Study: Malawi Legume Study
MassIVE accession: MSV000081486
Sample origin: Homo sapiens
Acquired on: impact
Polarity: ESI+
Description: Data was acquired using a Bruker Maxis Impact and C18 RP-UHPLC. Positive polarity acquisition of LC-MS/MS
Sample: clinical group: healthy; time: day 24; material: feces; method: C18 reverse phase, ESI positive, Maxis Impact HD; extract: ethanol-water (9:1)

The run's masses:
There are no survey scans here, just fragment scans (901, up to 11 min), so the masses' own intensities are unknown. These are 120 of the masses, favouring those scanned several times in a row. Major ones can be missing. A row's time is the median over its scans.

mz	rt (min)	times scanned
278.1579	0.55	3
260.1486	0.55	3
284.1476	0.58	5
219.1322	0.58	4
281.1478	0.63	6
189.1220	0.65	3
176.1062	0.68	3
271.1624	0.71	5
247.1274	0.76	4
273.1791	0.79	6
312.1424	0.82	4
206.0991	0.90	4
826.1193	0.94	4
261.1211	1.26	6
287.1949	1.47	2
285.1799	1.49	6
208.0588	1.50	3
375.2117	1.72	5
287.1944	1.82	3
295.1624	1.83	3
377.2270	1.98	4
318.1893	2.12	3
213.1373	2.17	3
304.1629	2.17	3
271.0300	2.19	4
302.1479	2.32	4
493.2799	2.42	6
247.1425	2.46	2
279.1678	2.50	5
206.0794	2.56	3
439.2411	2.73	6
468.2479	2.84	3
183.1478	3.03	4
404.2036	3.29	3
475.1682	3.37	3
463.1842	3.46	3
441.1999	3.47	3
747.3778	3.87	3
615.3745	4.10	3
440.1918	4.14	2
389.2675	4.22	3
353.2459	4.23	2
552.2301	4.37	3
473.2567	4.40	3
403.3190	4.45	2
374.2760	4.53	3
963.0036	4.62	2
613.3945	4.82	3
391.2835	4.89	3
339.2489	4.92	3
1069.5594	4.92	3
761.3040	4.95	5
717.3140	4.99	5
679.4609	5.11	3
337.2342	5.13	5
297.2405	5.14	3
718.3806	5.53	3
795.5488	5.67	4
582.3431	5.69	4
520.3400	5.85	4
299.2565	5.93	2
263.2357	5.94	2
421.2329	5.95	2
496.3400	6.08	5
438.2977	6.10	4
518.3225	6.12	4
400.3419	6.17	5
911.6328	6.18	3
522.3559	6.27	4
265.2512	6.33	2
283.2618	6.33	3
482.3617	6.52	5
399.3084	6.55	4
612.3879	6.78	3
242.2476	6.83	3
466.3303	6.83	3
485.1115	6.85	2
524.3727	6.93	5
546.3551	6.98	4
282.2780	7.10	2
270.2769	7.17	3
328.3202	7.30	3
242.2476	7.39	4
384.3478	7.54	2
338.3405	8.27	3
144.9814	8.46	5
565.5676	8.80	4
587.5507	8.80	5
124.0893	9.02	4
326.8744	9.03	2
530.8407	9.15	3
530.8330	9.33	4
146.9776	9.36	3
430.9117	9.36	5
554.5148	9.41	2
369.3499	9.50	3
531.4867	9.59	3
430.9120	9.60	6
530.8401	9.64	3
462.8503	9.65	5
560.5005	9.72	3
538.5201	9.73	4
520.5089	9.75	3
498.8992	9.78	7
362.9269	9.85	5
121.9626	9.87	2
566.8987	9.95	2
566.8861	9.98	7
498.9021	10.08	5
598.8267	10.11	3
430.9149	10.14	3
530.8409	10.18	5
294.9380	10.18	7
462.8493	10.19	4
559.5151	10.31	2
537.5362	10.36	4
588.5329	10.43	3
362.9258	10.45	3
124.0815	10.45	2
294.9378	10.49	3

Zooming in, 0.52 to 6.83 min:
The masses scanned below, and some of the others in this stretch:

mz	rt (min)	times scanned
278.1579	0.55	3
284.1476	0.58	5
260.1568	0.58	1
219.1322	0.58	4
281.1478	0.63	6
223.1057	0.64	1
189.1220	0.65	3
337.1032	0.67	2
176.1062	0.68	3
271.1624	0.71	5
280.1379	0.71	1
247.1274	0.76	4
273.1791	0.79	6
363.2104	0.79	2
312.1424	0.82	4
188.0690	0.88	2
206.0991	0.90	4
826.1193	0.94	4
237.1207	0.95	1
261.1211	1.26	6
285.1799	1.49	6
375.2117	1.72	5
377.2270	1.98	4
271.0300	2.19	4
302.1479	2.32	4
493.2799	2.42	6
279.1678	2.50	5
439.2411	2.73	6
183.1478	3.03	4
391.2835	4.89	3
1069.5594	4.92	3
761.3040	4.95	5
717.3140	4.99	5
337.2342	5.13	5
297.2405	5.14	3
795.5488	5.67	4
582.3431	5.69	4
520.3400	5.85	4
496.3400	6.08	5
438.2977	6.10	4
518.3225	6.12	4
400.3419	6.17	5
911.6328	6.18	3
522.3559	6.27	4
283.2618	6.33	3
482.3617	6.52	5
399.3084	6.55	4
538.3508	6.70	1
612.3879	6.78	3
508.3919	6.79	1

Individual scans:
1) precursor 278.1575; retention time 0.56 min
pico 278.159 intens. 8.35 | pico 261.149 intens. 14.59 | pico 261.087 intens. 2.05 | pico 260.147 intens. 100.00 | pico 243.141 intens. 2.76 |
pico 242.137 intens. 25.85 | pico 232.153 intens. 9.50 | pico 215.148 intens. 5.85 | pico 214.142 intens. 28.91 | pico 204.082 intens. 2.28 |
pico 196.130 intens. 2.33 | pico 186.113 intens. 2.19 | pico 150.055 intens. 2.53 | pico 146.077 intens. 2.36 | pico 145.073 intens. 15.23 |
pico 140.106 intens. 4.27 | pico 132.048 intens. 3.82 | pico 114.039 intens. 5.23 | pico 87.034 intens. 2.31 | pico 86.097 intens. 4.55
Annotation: Composition C12H24NO6+; not identified further. A better scan would help confirm this.

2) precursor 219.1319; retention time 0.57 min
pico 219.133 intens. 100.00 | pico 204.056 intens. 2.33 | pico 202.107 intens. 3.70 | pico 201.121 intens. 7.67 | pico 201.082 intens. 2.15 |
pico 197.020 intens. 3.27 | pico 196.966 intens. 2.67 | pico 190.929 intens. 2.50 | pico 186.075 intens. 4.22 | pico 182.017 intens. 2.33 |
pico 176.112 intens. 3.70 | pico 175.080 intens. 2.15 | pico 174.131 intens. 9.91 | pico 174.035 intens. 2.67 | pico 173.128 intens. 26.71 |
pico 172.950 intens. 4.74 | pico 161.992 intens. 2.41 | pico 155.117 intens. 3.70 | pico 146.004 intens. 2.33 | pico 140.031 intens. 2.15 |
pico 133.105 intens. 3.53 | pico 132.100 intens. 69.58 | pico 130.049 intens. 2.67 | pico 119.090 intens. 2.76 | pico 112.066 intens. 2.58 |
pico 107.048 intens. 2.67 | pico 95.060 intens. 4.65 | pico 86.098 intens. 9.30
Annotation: Losses from the precursor: H2O to 201.121. No formula scored well. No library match.

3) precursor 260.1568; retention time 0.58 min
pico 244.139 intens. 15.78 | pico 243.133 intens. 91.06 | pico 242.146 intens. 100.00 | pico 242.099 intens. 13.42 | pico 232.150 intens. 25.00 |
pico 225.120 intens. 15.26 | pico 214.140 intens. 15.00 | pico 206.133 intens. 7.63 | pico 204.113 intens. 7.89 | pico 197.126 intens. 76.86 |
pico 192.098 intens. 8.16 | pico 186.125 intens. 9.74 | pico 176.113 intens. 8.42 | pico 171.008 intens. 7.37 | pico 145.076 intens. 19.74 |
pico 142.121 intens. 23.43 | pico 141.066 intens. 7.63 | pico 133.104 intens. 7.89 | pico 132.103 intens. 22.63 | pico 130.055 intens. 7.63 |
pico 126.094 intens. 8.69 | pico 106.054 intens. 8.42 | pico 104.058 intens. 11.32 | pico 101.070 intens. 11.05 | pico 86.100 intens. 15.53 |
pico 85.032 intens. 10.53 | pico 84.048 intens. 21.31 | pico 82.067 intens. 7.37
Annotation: Losses from the precursor: H2O to 242.146, H2O + NH3 to 225.120. No formula scored well. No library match.

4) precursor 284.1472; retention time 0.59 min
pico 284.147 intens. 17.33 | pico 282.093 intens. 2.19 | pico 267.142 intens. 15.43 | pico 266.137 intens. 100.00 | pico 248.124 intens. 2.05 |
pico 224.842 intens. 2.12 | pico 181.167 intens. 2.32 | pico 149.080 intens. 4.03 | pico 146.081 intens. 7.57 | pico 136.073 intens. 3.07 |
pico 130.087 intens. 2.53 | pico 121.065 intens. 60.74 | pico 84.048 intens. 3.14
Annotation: Likely formula C14H21NO5 ([M+H]+, ion C14H22NO5+). Estimated probability 0.88.
Peak formulas, by exact mass:
  m/z 121.065 C8H9O+
  m/z 146.081 C6H12NO3+
  m/z 149.080 C6H13O4+
  m/z 266.137 C14H20NO4+ loss of H2O
  m/z 284.147 precursor

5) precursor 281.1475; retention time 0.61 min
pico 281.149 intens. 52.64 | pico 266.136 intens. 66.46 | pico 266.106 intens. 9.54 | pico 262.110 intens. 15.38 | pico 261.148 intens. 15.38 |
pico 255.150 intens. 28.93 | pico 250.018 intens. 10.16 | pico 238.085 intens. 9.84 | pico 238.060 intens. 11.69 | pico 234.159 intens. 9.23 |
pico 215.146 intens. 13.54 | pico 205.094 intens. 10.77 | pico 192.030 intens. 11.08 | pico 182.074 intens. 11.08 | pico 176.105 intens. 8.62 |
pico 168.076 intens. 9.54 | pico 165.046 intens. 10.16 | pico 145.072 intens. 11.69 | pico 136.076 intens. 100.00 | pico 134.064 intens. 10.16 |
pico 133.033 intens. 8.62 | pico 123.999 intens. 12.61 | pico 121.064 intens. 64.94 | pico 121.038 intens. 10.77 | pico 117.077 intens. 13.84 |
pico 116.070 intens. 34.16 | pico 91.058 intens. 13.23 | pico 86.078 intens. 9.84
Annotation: Ion formula probably C12H22N2NaO4+. Estimated probability 0.53.
Peak formulas, by exact mass:
  m/z 116.070 C5H10NO2+
  m/z 121.038 C4H6N2NaO+
  m/z 123.999 C3H3NNaO3+
  m/z 136.076 C8H10NO+
  m/z 176.105 C9H15NNaO+
  m/z 205.094 C9H14N2NaO2+ loss of C3H8O2
  m/z 281.149 precursor

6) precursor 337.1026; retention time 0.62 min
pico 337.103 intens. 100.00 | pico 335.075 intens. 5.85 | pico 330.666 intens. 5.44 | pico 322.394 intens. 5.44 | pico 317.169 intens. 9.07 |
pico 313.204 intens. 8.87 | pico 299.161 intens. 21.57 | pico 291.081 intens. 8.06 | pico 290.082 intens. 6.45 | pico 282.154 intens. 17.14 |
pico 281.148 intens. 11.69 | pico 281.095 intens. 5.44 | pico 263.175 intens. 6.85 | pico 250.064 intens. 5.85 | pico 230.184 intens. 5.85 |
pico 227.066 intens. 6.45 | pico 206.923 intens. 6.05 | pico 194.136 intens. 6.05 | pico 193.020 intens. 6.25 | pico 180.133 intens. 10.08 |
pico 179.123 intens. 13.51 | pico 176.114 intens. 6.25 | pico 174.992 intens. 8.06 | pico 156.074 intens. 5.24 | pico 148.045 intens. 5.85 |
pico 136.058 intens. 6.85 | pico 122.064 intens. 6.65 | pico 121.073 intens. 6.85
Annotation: No formula scored well. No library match.

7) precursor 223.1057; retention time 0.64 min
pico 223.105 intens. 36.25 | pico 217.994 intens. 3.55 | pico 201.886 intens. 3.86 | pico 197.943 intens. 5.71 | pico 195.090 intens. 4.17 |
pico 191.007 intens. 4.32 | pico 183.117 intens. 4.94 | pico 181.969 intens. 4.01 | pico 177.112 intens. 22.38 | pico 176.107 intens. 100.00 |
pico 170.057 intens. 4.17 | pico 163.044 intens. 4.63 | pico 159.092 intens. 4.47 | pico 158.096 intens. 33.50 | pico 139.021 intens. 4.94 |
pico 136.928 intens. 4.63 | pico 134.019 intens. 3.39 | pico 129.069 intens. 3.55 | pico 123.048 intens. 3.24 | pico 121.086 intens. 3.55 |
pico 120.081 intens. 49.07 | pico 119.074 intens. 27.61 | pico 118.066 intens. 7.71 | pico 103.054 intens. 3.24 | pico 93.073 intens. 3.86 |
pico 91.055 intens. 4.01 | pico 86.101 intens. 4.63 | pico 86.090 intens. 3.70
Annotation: No formula scored well. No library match.

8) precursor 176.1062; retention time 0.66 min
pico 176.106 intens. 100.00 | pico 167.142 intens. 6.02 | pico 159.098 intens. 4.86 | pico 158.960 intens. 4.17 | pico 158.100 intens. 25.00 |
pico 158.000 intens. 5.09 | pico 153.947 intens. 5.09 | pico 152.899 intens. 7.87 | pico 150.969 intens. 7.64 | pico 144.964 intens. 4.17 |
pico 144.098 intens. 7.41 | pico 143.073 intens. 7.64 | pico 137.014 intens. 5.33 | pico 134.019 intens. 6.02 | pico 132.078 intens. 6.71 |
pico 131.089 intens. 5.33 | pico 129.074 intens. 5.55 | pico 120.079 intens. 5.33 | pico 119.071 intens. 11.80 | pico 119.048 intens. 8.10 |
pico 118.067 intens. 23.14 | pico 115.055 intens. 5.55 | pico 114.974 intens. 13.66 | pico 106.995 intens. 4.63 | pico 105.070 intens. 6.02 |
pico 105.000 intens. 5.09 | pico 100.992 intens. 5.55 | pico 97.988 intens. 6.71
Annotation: Ion formula probably C11H14NO+. A better scan would help confirm this.

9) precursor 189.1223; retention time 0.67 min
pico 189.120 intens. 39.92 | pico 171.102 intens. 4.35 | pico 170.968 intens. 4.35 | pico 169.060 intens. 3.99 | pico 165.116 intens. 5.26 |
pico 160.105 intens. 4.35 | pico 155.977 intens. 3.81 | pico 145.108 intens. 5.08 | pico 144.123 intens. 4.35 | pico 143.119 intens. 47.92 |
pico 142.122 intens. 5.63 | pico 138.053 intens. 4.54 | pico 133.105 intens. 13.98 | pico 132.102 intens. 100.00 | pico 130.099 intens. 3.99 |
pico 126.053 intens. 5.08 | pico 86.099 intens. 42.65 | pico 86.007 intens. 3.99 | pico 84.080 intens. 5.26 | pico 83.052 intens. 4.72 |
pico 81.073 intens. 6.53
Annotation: Likely formula C8H16N2O3 ([M+H]+, ion C8H17N2O3+). Estimated probability 0.84. Likely class: Carboxylic acids and derivatives. A better scan would help confirm this.
Candidates for C8H16N2O3 [M+H]+, with the chance of each:
  Gly-Ile, CCC(C)C(NC(=O)CN)C(=O)O: 14%
  not listed: 86%
Peak formulas, by exact mass:
  m/z 84.080 C5H10N+
  m/z 132.102 C6H14NO2+ loss of C2H3NO
  m/z 143.119 C7H15N2O+ loss of CH2O2

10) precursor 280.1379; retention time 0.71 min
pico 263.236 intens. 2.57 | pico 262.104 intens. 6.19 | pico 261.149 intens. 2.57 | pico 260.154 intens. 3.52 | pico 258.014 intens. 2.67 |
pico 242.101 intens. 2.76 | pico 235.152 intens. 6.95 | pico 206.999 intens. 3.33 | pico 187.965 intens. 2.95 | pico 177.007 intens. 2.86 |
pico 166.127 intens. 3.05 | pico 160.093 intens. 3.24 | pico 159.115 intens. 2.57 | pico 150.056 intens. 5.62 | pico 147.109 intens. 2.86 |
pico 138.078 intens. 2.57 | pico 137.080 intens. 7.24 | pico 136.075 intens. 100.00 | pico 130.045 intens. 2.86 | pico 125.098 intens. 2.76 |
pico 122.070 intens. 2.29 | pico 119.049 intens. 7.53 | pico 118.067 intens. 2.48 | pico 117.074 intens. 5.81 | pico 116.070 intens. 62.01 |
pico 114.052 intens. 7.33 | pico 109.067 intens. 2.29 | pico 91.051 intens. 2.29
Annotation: Small ions: 116.070 C5H10NO2+. Ranked ion formulas (unconfirmed): C11H22NO7+, score 0.34; C15H22NO2S+, score 0.30. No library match.

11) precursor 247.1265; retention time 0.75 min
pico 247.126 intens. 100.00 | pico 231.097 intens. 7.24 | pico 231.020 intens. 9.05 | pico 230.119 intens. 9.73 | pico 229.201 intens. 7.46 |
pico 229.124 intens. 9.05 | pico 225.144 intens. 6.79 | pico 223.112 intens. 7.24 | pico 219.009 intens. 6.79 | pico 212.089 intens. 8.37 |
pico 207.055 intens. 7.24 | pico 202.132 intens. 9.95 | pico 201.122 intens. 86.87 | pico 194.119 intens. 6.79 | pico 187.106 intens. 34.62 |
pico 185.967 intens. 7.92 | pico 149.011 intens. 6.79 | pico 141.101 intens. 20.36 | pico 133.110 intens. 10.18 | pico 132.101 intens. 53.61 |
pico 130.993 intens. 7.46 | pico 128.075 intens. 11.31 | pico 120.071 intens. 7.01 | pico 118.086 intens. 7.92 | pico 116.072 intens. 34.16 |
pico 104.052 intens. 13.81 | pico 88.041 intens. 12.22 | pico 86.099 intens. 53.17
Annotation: Losses from the precursor: C2H4O2 to 187.106. Small ions: 118.086 C5H12NO2+. No formula scored well. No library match.

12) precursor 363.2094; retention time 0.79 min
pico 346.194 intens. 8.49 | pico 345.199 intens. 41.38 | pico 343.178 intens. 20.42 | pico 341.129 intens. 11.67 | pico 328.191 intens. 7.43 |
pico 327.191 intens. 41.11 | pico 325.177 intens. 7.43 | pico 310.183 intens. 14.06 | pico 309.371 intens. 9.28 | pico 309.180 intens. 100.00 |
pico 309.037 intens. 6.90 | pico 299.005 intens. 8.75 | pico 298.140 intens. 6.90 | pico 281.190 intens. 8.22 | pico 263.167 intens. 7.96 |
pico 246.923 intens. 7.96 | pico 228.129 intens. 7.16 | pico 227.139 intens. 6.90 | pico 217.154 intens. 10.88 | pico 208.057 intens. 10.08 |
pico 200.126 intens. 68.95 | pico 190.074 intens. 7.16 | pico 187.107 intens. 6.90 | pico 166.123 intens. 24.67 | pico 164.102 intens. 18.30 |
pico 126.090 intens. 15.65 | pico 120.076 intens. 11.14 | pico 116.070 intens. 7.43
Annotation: Losses from the precursor: H2O to 345.199. Small ions: 116.070 C5H10NO2+. No formula scored well. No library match.

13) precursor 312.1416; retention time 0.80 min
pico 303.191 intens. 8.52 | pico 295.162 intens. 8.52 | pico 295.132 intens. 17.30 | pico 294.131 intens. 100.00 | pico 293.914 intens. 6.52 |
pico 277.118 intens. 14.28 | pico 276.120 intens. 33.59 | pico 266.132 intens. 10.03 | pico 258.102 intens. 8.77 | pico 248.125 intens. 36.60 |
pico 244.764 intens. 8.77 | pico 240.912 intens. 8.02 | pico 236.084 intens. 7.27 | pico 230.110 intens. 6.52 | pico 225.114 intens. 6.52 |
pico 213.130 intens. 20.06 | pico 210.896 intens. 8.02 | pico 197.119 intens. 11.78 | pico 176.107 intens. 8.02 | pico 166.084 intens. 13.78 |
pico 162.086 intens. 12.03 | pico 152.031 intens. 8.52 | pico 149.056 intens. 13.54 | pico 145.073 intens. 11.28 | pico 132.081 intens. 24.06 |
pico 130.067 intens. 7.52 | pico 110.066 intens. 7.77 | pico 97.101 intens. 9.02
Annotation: Composition C15H22NO6+; not identified further. A better scan would help confirm this.

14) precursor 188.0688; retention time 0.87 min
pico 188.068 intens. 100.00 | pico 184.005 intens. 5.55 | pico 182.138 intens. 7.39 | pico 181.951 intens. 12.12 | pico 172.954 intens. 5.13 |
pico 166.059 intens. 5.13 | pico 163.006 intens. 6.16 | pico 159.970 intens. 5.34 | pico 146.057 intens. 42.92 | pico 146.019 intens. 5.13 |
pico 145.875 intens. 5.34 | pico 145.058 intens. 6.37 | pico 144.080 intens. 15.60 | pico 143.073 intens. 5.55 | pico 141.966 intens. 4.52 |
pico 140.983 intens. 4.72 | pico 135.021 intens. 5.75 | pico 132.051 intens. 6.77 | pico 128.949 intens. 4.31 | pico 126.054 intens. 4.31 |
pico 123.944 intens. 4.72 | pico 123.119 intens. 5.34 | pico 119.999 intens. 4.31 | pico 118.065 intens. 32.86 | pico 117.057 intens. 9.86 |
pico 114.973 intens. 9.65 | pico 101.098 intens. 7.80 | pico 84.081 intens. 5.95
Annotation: Ion formula probably C9H11NNaO2+.

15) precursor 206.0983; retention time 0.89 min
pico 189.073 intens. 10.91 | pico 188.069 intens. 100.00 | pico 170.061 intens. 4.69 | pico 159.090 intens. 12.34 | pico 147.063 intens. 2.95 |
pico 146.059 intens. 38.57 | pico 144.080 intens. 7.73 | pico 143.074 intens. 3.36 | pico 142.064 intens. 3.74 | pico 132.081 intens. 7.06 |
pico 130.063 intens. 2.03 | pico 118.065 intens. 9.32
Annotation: Ion formula probably C15H12N+. Possibly formed in the source. Much of the strong signal is not assigned to this ion.

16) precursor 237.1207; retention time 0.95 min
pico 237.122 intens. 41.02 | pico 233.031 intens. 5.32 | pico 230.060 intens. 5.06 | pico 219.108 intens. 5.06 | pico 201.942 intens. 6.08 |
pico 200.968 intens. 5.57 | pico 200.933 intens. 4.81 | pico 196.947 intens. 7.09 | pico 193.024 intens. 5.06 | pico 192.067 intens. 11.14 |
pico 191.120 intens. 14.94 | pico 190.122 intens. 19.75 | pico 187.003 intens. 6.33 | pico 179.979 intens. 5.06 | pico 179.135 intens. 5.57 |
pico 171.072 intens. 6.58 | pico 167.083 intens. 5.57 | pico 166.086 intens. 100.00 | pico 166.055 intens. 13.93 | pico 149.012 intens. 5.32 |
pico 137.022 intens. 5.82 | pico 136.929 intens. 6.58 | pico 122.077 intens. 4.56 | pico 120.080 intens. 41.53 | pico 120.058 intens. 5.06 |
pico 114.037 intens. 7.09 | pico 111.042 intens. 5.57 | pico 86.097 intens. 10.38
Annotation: Ion formula probably C10H18N2NaO3+. A better scan would help confirm this. Estimated probability 0.80.
Peak formulas, by exact mass:
  m/z 86.097 C5H12N+
  m/z 111.042 C4H8NaO2+
  m/z 120.080 C8H10N+
  m/z 137.022 C5H6NaO3+
  m/z 166.086 C9H12NO2+
  m/z 167.083 C8H11N2O2+
  m/z 237.122 precursor

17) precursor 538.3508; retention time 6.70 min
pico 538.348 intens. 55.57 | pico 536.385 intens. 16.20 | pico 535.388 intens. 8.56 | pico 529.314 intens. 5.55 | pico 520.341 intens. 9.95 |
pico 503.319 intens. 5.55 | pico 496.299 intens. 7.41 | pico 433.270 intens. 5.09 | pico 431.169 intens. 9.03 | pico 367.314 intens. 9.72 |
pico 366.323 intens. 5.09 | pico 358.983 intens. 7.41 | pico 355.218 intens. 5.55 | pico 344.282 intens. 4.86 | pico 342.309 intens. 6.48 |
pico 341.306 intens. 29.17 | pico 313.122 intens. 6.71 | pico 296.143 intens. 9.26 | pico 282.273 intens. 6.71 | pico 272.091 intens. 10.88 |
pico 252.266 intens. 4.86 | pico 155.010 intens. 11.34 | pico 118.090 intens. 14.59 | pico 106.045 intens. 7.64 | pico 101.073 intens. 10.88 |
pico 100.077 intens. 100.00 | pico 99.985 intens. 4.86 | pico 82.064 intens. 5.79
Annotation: Ion formula probably C26H53NO8P+. Estimated probability 0.87. Likely class: Glycerophospholipids.
Candidates for C26H52NO8P [M+H]+, with the chance of each:
  CCCCCCCCCCCCCCCCCC(=O)OCC(O)COP(=O)(O)OCCNC(=O)CC: 43%
  not listed: 57%
Peak formulas, by exact mass:
  m/z 82.064 C5H8N+
  m/z 100.077 C5H10NO+
  m/z 155.010 C3H8O5P+
  m/z 341.306 C21H41O3+
  m/z 344.282 C19H38NO4+
  m/z 433.270 C22H42O6P+
  m/z 520.341 C26H51NO7P+ loss of H2O
  m/z 538.348 precursor

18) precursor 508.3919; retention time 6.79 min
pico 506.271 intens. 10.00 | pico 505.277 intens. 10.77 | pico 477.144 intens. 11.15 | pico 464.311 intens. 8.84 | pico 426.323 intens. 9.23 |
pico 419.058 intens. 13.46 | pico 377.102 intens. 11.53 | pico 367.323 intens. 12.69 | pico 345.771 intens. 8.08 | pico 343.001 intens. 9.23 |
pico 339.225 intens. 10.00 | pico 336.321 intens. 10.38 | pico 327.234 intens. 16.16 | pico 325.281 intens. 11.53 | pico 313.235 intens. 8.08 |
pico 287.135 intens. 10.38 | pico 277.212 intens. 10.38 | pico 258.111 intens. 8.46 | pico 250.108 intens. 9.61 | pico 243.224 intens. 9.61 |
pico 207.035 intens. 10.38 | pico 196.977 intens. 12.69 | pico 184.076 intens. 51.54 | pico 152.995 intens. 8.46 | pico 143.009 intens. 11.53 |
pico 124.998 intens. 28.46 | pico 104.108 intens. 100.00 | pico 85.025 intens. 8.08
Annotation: Small ions: 104.108 C5H14NO+. Possible markers: 104.108 (choline). No formula scored well. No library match.

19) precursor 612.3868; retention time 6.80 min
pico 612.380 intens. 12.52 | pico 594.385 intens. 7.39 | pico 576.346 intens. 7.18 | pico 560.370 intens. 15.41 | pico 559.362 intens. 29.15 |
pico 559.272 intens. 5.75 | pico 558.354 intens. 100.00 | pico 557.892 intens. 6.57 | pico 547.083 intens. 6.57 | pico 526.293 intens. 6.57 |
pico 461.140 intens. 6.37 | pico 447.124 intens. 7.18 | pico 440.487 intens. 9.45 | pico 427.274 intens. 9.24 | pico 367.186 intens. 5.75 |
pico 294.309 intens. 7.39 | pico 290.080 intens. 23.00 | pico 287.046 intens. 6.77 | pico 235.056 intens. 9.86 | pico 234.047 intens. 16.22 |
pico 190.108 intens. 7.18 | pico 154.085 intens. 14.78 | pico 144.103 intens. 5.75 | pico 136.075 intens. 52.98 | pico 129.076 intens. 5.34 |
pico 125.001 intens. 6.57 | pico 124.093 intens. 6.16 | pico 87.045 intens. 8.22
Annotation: Losses from the precursor: 3 H2O to 558.354. Small ions: 144.103 C7H14NO2+, 87.045 C4H7O2+. No formula scored well. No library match.

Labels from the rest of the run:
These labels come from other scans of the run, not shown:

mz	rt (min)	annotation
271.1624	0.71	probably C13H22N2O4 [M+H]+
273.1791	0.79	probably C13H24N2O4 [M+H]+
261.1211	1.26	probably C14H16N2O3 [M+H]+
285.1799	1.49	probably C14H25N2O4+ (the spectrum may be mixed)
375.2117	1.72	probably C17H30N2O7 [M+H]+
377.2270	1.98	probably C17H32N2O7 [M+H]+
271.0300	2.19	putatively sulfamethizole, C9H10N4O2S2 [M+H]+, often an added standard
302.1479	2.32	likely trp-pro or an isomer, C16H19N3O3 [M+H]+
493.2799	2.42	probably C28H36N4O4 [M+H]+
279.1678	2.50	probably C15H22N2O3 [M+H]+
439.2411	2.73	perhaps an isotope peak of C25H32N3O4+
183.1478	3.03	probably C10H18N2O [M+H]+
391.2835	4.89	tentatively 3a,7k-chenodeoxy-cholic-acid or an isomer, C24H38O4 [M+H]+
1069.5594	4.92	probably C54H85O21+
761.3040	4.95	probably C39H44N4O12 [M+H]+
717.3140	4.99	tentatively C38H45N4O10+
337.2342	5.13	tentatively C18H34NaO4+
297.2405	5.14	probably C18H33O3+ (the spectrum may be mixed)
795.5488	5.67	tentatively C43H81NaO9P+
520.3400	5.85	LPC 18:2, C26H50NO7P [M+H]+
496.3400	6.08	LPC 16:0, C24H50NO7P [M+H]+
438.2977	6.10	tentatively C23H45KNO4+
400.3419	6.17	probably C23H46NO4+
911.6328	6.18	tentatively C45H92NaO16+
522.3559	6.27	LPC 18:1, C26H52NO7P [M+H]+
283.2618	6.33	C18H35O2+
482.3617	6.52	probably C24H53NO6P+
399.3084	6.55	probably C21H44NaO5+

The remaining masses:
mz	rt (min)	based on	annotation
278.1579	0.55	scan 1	probably C12H24NO6+
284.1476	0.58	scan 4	probably C14H21NO5 [M+H]+
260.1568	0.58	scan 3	no label
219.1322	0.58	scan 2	no label
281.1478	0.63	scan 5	tentatively C12H22N2NaO4+
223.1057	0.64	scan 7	no label
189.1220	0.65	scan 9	probably C8H16N2O3 [M+H]+
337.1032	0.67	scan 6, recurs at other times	no label (perhaps background, or a peak's tail)
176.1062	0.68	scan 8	tentatively C11H14NO+
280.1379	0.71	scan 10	no label
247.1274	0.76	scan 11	no label
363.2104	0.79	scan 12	no label
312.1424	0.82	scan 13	probably C15H22NO6+
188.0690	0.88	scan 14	tentatively C9H11NNaO2+
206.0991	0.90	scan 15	tentatively C15H12N+ (the spectrum may be mixed)
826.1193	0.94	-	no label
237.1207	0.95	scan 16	tentatively C10H18N2NaO3+
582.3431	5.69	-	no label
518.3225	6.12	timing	probably [M+Na]+ of the molecule that gives 496.3400 (LPC 16:0)
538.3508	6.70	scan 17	tentatively C26H53NO8P+
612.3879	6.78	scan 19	no label
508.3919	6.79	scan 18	no label

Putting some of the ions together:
- At 6.08 min, 2 masses probably come from one molecule, LPC 16:0 (C24H50NO7P): 496.3400 [M+H]+ and 518.3225 [M+Na]+.